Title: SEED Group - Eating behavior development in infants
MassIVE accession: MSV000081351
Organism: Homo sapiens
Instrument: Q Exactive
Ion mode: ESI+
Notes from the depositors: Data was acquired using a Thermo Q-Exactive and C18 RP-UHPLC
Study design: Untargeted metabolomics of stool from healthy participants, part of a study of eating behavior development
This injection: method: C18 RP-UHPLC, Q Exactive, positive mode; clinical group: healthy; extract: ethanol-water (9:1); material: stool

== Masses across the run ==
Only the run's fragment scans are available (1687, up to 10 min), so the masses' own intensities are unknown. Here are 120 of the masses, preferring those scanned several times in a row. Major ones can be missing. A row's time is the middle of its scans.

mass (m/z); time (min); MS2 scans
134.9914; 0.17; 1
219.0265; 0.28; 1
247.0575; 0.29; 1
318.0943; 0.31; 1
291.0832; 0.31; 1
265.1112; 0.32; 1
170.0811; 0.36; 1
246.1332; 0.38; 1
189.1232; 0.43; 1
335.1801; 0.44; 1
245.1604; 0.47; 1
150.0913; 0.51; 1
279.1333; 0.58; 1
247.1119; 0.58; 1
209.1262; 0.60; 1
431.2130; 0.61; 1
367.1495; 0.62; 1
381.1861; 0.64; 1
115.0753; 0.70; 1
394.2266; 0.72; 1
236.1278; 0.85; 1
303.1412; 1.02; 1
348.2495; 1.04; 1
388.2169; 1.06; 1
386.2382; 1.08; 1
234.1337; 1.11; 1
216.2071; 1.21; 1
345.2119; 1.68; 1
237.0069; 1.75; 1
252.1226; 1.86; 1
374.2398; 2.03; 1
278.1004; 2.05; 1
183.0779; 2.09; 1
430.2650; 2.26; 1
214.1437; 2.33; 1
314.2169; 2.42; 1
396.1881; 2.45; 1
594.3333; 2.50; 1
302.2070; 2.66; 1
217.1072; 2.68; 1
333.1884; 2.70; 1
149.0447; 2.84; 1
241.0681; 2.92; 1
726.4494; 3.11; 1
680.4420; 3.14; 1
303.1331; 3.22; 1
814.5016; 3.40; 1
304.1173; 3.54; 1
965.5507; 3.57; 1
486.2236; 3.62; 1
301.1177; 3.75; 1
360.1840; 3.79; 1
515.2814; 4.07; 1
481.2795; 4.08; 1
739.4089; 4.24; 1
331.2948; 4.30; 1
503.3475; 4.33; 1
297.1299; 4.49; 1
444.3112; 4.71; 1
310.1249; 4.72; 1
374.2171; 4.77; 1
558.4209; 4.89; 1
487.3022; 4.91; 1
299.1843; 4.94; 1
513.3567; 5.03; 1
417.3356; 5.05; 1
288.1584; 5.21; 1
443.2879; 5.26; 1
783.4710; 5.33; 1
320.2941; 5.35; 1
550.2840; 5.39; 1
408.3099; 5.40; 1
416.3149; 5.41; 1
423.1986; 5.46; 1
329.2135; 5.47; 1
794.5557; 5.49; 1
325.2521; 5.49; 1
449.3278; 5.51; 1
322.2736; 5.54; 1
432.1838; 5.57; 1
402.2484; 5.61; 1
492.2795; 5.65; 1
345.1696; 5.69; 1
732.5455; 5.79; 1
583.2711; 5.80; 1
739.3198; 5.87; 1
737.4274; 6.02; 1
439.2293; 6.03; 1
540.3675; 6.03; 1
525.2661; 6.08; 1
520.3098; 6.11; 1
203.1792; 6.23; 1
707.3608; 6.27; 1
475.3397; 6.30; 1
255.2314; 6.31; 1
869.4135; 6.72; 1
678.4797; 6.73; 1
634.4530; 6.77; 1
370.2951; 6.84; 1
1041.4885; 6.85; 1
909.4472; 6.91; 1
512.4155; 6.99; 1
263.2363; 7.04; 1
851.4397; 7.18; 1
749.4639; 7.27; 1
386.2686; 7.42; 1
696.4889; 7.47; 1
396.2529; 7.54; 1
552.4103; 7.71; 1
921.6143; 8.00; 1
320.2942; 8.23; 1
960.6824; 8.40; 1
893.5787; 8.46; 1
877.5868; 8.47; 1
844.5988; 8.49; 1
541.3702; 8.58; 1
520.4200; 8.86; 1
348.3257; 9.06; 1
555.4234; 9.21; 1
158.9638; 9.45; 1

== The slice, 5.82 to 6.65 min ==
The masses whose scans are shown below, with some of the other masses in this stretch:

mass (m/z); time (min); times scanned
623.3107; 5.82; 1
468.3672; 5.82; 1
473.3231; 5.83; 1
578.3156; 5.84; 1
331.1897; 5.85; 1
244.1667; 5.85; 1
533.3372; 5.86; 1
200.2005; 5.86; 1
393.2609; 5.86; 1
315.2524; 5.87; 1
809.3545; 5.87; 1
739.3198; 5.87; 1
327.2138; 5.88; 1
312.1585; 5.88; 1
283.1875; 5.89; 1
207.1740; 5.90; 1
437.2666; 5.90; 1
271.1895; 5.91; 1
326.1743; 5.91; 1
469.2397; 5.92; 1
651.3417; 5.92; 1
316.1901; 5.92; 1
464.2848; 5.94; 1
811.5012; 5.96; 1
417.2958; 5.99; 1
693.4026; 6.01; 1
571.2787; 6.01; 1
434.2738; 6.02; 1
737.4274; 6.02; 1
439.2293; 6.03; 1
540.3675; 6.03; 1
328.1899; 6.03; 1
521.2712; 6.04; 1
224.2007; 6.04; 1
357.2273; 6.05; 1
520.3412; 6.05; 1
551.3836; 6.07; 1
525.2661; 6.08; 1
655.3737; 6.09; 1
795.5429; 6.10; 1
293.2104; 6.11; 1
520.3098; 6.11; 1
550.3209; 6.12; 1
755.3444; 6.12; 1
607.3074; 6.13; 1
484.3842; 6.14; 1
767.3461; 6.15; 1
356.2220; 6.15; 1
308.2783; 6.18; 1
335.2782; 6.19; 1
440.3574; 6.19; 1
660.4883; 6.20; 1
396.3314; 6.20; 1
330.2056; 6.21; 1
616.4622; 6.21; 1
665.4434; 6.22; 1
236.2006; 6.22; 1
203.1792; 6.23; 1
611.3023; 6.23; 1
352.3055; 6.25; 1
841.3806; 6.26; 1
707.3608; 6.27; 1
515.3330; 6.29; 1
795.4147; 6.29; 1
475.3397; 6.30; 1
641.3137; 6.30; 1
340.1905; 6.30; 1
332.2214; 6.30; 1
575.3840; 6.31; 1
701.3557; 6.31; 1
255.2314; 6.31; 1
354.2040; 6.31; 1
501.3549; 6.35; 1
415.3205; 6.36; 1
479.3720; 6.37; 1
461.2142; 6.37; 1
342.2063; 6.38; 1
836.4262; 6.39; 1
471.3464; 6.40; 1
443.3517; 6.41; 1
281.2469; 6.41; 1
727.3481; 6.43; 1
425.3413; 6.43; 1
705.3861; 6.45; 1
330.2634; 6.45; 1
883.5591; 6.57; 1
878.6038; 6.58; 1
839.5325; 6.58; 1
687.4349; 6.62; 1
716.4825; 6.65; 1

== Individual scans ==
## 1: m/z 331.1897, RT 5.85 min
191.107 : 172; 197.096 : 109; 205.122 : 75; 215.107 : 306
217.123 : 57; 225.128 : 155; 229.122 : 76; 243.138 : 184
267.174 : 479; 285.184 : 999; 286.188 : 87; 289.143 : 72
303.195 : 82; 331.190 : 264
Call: [M+H]+, C20H26O4, CC(C)c1cc2c(c(O)c1O)C13CCCC(C)(C)C1CC2OC3=O, carnosol [level 2]

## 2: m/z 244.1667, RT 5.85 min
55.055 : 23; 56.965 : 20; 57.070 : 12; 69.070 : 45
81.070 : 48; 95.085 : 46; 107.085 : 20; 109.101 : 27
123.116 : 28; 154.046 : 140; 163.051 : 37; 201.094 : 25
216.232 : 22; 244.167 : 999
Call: Composition C14H23NNaO+; not identified further. Another ion of the same compound would help confirm this.

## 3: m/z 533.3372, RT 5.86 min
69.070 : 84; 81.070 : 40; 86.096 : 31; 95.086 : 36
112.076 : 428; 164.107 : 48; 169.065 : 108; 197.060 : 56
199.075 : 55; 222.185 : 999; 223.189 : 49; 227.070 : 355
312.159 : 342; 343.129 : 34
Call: Candidate ion formulas, none certain: C33H45N2O4+ 0.36. Fragments with one fitting formula: 112.076 C6H10NO+, 69.070 C5H9+.

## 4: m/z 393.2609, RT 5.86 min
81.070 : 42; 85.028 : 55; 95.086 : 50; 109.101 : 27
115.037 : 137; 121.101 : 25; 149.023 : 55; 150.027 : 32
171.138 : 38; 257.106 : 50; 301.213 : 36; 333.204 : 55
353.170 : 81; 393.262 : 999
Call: Fragments with one fitting formula: 171.138 C10H19O2+, 109.101 C8H13+, 95.086 C7H11+, 85.028 C4H5O2+, 81.070 C6H9+.

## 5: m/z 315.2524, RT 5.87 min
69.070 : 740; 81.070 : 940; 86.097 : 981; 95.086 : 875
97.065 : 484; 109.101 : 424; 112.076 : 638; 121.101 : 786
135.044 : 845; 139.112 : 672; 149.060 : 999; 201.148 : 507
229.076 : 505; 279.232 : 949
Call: Neutral losses: 2 H2O to 279.232. Fragments with one fitting formula: 139.112 C9H15O+, 95.086 C7H11+, 86.097 C5H12N+, 81.070 C6H9+, 69.070 C5H9+. Possible markers: 86.097 (leucine or isoleucine immonium).

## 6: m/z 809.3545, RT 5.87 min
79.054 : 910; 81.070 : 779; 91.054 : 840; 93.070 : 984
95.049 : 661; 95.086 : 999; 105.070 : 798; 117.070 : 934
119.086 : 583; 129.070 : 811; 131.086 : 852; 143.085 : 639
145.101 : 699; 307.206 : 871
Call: Fragments with one fitting formula: 131.086 C10H11+, 117.070 C9H9+, 95.086 C7H11+, 93.070 C7H9+, 79.054 C6H7+.

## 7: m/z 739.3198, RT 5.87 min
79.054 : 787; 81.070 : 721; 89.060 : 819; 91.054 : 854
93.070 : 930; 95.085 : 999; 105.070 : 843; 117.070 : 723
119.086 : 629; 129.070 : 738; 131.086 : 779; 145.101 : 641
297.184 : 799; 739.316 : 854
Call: Fragments with one fitting formula: 105.070 C8H9+, 95.085 C7H11+, 93.070 C7H9+, 91.054 C7H7+, 89.060 C4H9O2+. Possible markers: 91.054 (benzyl or tropylium), 89.060 (polyethylene glycol unit).

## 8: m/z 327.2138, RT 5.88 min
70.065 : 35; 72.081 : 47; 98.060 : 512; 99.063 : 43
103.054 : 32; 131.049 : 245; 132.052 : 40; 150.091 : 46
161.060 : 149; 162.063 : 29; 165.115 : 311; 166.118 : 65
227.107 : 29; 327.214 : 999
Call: Composition C16H32NaO5+; not identified further. Another ion of the same compound would help confirm this.

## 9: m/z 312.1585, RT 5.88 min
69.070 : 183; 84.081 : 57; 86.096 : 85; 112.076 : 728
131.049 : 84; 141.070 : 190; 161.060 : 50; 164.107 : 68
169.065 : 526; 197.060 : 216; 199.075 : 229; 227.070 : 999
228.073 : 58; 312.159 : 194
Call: Fragment formulas: 227.070 C14H11O3+, 199.075 C13H11O2+, 197.060 C13H9O2+, 169.065 C12H9O+, 141.070 C11H9+, 112.076 C6H10NO+. Composition C19H22NO3+; not identified further. (p = 1.00) Likely class: Benzodioxoles.

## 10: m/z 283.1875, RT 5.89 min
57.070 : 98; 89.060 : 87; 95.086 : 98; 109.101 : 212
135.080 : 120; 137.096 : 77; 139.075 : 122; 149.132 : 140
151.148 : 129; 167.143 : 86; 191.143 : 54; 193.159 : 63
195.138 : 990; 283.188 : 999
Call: Likely formula C14H28O4 ([M+Na]+, ion C14H28NaO4+). This scan alone may not settle the call. (p = 0.74)

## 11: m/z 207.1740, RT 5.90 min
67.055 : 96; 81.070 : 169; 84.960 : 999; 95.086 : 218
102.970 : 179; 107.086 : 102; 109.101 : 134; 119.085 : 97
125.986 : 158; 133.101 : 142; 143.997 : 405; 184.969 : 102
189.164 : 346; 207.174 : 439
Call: Peaks explained: 189.164 C14H21+, 95.086 C7H11+. Composition C14H23O+; not identified further. Some main peaks are unassigned, so the spectrum may be mixed.

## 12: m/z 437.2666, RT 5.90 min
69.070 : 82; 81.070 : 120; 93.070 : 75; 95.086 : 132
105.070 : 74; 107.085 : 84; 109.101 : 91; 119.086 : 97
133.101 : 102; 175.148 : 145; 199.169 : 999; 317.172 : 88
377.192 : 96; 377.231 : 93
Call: Likely formula C26H38O4 ([M+Na]+, ion C26H38NaO4+). Another ion of the same compound would help confirm this. (p = 0.92)

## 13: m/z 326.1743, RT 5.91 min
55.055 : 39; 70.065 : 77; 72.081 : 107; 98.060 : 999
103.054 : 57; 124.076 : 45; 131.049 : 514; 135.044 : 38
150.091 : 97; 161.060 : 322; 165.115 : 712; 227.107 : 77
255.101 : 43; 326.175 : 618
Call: Composition C20H24NO3+; not identified further. (p = 1.00) Likely class: Benzodioxoles.

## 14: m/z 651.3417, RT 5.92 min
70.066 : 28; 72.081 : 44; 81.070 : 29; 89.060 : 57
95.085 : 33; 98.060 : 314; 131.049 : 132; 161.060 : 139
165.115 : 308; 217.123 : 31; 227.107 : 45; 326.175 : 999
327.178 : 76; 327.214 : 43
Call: Assigned product ions: 326.175 C20H24NO3+, 161.060 C10H9O2+, 98.060 C5H8NO+. Composition C40H47N2O6+; not identified further. (p = 0.96)

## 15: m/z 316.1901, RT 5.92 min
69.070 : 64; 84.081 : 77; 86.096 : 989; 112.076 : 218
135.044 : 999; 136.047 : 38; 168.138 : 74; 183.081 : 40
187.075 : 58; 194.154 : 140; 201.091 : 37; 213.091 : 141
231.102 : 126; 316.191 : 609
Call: Assigned ions: 213.091 C14H13O2+, 135.044 C8H7O2+, 112.076 C6H10NO+, 86.096 C5H12N+. Tentative: piperettine (C19H25NO3, [M+H]+), O=C(CCCCC=Cc1ccc2c(c1)OCO2)N1CCCCC1, or a close isomer.

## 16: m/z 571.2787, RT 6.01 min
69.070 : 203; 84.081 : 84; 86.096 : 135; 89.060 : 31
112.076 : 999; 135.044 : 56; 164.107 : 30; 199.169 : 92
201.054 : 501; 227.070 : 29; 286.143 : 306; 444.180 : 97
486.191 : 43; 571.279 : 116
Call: Likely formula C34H38N2O6 ([M+H]+, ion C34H39N2O6+). (p = 0.97).
Chance of each structure for C34H38N2O6 [M+H]+: 15% O=C(C=CC1C(c2ccc3c(c2)OCO3)C(C=CC(=O)N2CCCCC2)C1c1ccc2c(c1)OCO2)N1CCCCC1 | 11% Pipercyclobutanamide A(rel), O=C(C=CC1C(C=Cc2ccc3c(c2)OCO3)C(C(=O)N2CCCCC2)C1c1ccc2c(c1)OCO2)N1CCCCC1 | 9% O=C(C=CC1C(c2ccc3c(c2)OCO3)C=CC(C(=O)N2CCCCC2)C1c1ccc2c(c1)OCO2)N1CCCCC1 | 4% O=C(C1C(C=Cc2ccc3c(c2)OCO3)C(C=Cc2ccc3c(c2)OCO3)C1C(=O)N1CCCCC1)N1CCCCC1 | 3% O=C(C1C=CC(c2ccc3c(c2)OCO3)C(C=Cc2ccc3c(c2)OCO3)C1C(=O)N1CCCCC1)N1CCCCC1 | 58% other

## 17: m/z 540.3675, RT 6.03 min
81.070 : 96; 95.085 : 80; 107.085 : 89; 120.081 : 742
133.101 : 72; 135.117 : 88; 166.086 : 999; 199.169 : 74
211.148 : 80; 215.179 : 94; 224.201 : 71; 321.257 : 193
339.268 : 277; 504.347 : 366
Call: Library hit: Phe-DCA; C33H49NO5; [M+H]+; CC(CCC(=O)NC(Cc1ccccc1)C(=O)O)C1CCC2C3CCC4CC(O)CCC4(C)C3CC(O)C12C. Ambiguous: Phe-HDCA (CC(CCC(=O)NC(Cc1ccccc1)C(=O)O)C1CCC2C3CC(O)C4CC(O)CCC4(C)C3CCC12C) fits too.

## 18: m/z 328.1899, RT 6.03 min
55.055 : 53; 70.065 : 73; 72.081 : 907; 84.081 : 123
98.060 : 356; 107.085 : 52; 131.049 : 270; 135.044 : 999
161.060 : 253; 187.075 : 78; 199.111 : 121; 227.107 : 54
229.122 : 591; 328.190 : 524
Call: Composition C20H26NO3+; not identified further. (p = 1.00) Likely class: Benzodioxoles.

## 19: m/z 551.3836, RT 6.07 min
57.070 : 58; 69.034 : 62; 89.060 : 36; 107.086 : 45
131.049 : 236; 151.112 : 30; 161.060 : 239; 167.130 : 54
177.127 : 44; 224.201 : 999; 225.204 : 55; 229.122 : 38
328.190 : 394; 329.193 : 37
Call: Candidate ion formulas, none certain: C34H51N2O4+ 0.35. Fragments with one fitting formula: 69.034 C4H5O+, 57.070 C4H9+.

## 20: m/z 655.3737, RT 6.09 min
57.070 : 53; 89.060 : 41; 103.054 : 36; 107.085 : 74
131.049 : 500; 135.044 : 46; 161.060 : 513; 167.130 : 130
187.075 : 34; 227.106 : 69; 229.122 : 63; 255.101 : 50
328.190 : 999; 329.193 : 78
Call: Composition C40H51N2O6+; not identified further. (p = 0.95)

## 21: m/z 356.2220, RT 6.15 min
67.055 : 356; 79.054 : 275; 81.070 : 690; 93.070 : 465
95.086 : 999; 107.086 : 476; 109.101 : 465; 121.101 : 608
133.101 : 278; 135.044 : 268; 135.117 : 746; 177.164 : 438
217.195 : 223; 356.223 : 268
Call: Composition C22H30NO3+; not identified further. (p = 0.97)

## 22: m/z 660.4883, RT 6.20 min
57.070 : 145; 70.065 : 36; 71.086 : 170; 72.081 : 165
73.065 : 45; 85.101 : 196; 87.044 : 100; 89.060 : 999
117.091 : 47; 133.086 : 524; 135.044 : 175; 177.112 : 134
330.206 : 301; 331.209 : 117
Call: Assigned product ions: 330.206 C20H28NO3+, 133.086 C6H13O3+, 89.060 C4H9O2+. Composition C32H70NO12+; not identified further. (p = 1.00)

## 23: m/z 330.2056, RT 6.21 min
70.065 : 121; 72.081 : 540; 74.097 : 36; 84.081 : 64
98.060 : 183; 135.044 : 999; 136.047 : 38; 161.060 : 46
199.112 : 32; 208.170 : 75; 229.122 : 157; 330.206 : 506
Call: Composition C20H28NO3+; not identified further. (p = 1.00)

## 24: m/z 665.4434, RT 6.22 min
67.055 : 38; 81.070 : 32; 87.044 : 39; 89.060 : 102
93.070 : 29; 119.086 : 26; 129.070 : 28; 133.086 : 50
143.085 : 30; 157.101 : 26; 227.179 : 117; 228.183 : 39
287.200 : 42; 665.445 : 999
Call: Tentatively CCCCCCCCCCOCCOCCOCCOCCOCCOCCOCCOCCOCCOCCOCCO or a related isomer (C32H66O12, [M+Na]+). Another ion of the same compound would help confirm this. (p = 0.55)

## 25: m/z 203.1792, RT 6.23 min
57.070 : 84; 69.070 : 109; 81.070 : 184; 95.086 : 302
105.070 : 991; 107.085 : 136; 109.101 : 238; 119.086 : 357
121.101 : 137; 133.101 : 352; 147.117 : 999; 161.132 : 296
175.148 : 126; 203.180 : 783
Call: Composition C15H23+; not identified further. (p = 1.00)

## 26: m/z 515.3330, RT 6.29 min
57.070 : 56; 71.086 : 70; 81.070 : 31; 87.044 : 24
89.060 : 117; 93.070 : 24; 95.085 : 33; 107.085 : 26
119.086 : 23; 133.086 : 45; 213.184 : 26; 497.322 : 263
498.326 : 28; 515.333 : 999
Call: Likely formula C29H48O6 ([M+Na]+, ion C29H48NaO6+). (p = 0.94)

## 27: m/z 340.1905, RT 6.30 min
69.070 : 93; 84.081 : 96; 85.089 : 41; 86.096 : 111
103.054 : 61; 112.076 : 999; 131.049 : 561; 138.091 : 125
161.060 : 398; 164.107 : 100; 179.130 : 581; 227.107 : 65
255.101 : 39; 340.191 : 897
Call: Composition C21H26NO3+; not identified further. (p = 0.99)

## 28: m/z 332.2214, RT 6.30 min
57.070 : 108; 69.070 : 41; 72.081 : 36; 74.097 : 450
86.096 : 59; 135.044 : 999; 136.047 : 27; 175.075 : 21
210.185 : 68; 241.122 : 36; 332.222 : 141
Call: Composition C20H30NO3+; not identified further. (p = 1.00)

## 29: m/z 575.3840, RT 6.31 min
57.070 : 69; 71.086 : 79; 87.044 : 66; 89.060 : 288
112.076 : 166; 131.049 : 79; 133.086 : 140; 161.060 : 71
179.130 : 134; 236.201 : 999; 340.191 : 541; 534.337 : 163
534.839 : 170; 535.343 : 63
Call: Fragments with one fitting formula: 133.086 C6H13O3+, 112.076 C6H10NO+, 89.060 C4H9O2+, 71.086 C5H11+, 57.070 C4H9+. Possible markers: 89.060 (polyethylene glycol unit).

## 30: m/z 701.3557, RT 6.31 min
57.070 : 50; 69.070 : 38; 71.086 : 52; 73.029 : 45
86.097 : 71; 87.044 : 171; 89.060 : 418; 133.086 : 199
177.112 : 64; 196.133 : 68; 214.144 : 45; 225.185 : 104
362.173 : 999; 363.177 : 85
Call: Fragments with one fitting formula: 133.086 C6H13O3+, 89.060 C4H9O2+, 87.044 C4H7O2+, 86.097 C5H12N+, 71.086 C5H11+. Possible markers: 133.086 (polyethylene glycol unit), 89.060 (polyethylene glycol unit).

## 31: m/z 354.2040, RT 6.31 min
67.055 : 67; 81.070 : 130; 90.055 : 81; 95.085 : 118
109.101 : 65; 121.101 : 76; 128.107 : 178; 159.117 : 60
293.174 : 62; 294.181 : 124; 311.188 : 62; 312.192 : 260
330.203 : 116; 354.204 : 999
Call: Tentatively N-isobutyl-9-(3,4-methylenedioxyphenyl)nona-8-enamide, CC(C)CNC(=O)CCCCCCC=Cc1ccc2c(c1)OCO2 (C20H29NO3, [M+Na]+). Another ion of the same compound would help confirm this. (p = 0.56)

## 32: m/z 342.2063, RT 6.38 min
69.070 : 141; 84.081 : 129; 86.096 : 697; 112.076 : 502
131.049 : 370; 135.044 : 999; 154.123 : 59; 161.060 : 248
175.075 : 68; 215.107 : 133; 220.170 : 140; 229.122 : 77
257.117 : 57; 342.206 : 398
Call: C21H27NO3, seen as [M+H]+. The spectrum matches Pipernonaline, O=C(C=CCCCCC=Cc1ccc2c(c1)OCO2)N1CCCCC1 (MSI level 2).

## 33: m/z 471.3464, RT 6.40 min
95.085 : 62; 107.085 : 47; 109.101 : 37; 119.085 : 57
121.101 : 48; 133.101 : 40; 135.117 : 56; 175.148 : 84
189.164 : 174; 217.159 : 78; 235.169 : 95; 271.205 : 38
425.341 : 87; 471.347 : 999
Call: Tentative: enoxolone (C30H46O4, [M+H]+), CC1(C(=O)O)CCC2(C)CCC3(C)C(=CC(=O)C4C5(C)CCC(O)C(C)(C)C5CCC43C)C2C1, or a close isomer. Ambiguous: CC1(C(=O)O)CCC2(C)CCC3(C)C(=C2C1)CC(=O)C1C2(C)CCC(O)C(C)(C)C2CCC13C fits too.

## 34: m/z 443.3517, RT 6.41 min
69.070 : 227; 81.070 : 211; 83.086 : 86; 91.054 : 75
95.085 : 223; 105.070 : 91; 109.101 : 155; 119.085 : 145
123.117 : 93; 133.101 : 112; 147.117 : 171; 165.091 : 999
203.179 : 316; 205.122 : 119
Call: Level 3: related to the [M+H]+ ion of ergocalciferol, C=C1CCC(O)CC1=CC=C1CCCC2(C)C1CCC2C(C)C=CC(C)C(C)C, with +CH2O2 (+46.0055 Da). That gives C29H46O3 ([M+H]+). The link is tentative.

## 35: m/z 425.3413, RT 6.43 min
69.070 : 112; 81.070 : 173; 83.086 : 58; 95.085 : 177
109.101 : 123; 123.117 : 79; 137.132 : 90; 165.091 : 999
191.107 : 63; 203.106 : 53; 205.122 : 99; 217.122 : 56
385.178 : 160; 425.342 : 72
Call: Comes out with scan 34, and together they fit one molecule, C29H46O3, as [M+H]+ there and [M+H-H2O]+ here. The ion is then C29H45O2+.

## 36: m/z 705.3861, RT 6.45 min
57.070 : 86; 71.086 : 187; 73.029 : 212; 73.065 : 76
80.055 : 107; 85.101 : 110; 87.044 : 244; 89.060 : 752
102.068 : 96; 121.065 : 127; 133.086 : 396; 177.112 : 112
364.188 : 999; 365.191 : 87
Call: Appears at about the same time as scan 32, and together they fit one molecule, C21H27NO3, as [M+H]+ there and [2M+Na]+ here. Tentatively Pipernonaline, O=C(C=CCCCCC=Cc1ccc2c(c1)OCO2)N1CCCCC1 (C21H27NO3, [2M+Na]+). Another ion of the same compound would help confirm this. (p = 0.61)

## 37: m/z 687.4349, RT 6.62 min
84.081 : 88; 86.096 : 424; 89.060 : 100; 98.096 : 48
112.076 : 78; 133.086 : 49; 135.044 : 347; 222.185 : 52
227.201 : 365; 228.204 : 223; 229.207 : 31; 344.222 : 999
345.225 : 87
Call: Possibly a dimer of the ion at 344.222. Fragments with one fitting formula: 89.060 C4H9O2+, 86.096 C5H12N+, 84.081 C5H10N+. Possible markers: 86.096 (leucine or isoleucine immonium).

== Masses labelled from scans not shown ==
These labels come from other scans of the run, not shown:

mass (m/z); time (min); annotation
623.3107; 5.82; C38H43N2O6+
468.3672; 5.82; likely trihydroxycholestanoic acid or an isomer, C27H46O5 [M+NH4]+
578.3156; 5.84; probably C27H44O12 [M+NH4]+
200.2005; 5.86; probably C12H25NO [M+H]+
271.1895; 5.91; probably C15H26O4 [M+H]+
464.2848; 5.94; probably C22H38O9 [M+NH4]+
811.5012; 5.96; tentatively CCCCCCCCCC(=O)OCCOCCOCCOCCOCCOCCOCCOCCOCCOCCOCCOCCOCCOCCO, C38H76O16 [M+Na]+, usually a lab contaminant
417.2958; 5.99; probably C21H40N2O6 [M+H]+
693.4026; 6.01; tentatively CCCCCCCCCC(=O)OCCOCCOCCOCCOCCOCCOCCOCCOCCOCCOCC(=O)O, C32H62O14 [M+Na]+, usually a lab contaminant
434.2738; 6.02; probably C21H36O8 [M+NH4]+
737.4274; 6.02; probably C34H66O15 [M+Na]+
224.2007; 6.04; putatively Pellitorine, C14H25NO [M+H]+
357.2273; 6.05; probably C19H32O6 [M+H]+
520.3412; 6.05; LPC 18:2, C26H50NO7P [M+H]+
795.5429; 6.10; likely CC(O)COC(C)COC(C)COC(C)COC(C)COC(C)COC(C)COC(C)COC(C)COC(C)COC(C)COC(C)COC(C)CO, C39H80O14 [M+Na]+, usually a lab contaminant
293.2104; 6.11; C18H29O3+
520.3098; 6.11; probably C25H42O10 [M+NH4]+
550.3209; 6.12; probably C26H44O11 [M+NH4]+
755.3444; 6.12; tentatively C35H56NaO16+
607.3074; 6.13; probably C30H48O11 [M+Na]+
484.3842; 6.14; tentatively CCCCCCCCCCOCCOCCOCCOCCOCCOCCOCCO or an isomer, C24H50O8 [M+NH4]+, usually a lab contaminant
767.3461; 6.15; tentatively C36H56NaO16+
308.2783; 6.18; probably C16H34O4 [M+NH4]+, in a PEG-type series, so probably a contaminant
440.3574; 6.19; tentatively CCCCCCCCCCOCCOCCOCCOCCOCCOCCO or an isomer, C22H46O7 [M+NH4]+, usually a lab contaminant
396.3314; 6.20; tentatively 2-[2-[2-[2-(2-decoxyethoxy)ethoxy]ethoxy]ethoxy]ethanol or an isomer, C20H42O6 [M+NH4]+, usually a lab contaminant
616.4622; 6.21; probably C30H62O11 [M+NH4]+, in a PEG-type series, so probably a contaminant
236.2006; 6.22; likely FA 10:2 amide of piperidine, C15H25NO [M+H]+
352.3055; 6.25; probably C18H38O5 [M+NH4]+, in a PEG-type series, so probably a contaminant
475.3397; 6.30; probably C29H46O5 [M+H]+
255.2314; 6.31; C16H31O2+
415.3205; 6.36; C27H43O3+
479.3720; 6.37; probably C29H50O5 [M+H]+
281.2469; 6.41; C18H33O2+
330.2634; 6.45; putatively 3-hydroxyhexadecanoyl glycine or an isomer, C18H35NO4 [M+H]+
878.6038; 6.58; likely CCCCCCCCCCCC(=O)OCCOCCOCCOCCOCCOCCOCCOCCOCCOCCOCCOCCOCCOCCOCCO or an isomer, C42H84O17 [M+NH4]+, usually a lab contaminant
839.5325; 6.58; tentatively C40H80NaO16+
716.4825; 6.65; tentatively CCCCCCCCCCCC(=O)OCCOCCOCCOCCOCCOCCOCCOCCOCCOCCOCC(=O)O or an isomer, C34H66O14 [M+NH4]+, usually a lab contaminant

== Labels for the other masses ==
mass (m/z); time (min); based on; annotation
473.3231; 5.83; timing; probably [M+Na]+ of the molecule that gives 468.3672 (likely trihydroxycholestanoic acid or an isomer)
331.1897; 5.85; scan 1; putatively carnosol, C20H26O4 [M+H]+
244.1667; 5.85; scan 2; probably C14H23NNaO+
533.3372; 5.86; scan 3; unknown
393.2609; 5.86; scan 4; unknown
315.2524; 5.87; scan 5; unknown
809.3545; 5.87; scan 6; unknown
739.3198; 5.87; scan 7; unknown
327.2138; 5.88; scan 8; probably C16H32NaO5+
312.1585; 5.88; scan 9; C19H22NO3+
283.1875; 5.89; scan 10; probably C14H28O4 [M+Na]+
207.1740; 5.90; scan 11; probably C14H23O+ (the spectrum may be mixed)
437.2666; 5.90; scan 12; probably C26H38O4 [M+Na]+
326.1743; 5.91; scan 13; C20H24NO3+
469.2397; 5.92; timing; probably [M+Na]+ of the molecule that gives 464.2848 (C22H38O9)
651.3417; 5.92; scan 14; C40H47N2O6+
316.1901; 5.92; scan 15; tentatively piperettine or an isomer, C19H25NO3 [M+H]+
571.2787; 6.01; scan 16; probably C34H38N2O6 [M+H]+
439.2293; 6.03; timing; probably [M+Na]+ of the molecule that gives 434.2738 (C21H36O8)
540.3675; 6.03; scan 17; putatively Phe-DCA or an isomer, C33H49NO5 [M+H]+
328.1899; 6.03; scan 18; C20H26NO3+
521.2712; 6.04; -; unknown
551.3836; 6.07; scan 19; unknown
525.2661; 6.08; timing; probably [M+Na]+ of the molecule that gives 520.3098 (C25H42O10)
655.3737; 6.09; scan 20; C40H51N2O6+
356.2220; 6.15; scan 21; C22H30NO3+
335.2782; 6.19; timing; probably [M+H]+ of the molecule that gives 352.3055 (C18H38O5), in a PEG-type series, so probably a contaminant
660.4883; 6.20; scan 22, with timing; probably [M+NH4]+ of the molecule that gives 665.4434 (tentatively CCCCCCCCCCOCCOCCOCCOCCOCCOCCOCCOCCOCCOCCOCCO or an isomer), usually a lab contaminant
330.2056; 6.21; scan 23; C20H28NO3+
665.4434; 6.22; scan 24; tentatively CCCCCCCCCCOCCOCCOCCOCCOCCOCCOCCOCCOCCOCCOCCO or an isomer, C32H66O12 [M+Na]+, usually a lab contaminant
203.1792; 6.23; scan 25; C15H23+
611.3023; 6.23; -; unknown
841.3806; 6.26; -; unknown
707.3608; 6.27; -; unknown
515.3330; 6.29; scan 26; probably C29H48O6 [M+Na]+
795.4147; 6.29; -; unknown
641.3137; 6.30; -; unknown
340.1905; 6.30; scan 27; C21H26NO3+
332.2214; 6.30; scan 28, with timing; probably [M+H]+ of the molecule that gives 354.2040 (C20H29NO3)
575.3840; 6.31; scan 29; unknown
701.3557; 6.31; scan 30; unknown
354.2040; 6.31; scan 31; tentatively N-isobutyl-9-(3,4-methylenedioxyphenyl)nona-8-enamide, C20H29NO3 [M+Na]+
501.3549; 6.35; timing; probably [M+Na]+ of the molecule that gives 479.3720 (C29H50O5)
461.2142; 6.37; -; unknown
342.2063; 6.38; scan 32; putatively Pipernonaline, C21H27NO3 [M+H]+
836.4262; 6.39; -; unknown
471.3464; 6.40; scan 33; tentatively enoxolone or an isomer, C30H46O4 [M+H]+
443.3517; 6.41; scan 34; probably C29H46O3 [M+H]+
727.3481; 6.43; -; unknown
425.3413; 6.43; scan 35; C29H45O2+
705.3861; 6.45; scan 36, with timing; probably [2M+Na]+ of the molecule that gives 342.2063 (putatively Pipernonaline)
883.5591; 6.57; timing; probably [M+Na]+ of the molecule that gives 878.6038 (C42H84O17), usually a lab contaminant
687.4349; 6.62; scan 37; unknown

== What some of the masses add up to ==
- At 5.82 min, 2 masses probably come from one molecule, likely trihydroxycholestanoic acid or an isomer (C27H46O5): 468.3672 [M+NH4]+ and 473.3231 [M+Na]+.
- At 5.94 min, 2 masses probably come from one molecule, C22H38O9: 464.2848 [M+NH4]+ and 469.2397 [M+Na]+.
- At 6.02 min, 2 masses probably come from one molecule, C21H36O8: 434.2738 [M+NH4]+ and 439.2293 [M+Na]+.
- At 6.11 min, 2 masses probably come from one molecule, C25H42O10: 520.3098 [M+NH4]+ and 525.2661 [M+Na]+.
- At 6.22 min, 2 masses probably come from one molecule, tentatively CCCCCCCCCCOCCOCCOCCOCCOCCOCCOCCOCCOCCOCCOCCO or an isomer (C32H66O12), usually a lab contaminant: 665.4434 [M+Na]+ and 660.4883 [M+NH4]+.
- At 6.25 min, 2 masses probably come from one molecule, C18H38O5, in a PEG-type series, so probably a contaminant: 352.3055 [M+NH4]+ and 335.2782 [M+H]+.
- At 6.31 min, 2 masses probably come from one molecule, tentatively N-isobutyl-9-(3,4-methylenedioxyphenyl)nona-8-enamide (C20H29NO3): 354.2040 [M+Na]+ and 332.2214 [M+H]+.
- At 6.37 min, 2 masses probably come from one molecule, C29H50O5: 479.3720 [M+H]+ and 501.3549 [M+Na]+.
- At 6.38 min, 2 masses probably come from one molecule, putatively Pipernonaline (C21H27NO3): 342.2063 [M+H]+ and 705.3861 [2M+Na]+.
- At 6.58 min, 2 masses probably come from one molecule, likely CCCCCCCCCCCC(=O)OCCOCCOCCOCCOCCOCCOCCOCCOCCOCCOCCOCCOCCOCCOCCO or an isomer (C42H84O17), usually a lab contaminant: 878.6038 [M+NH4]+ and 883.5591 [M+Na]+.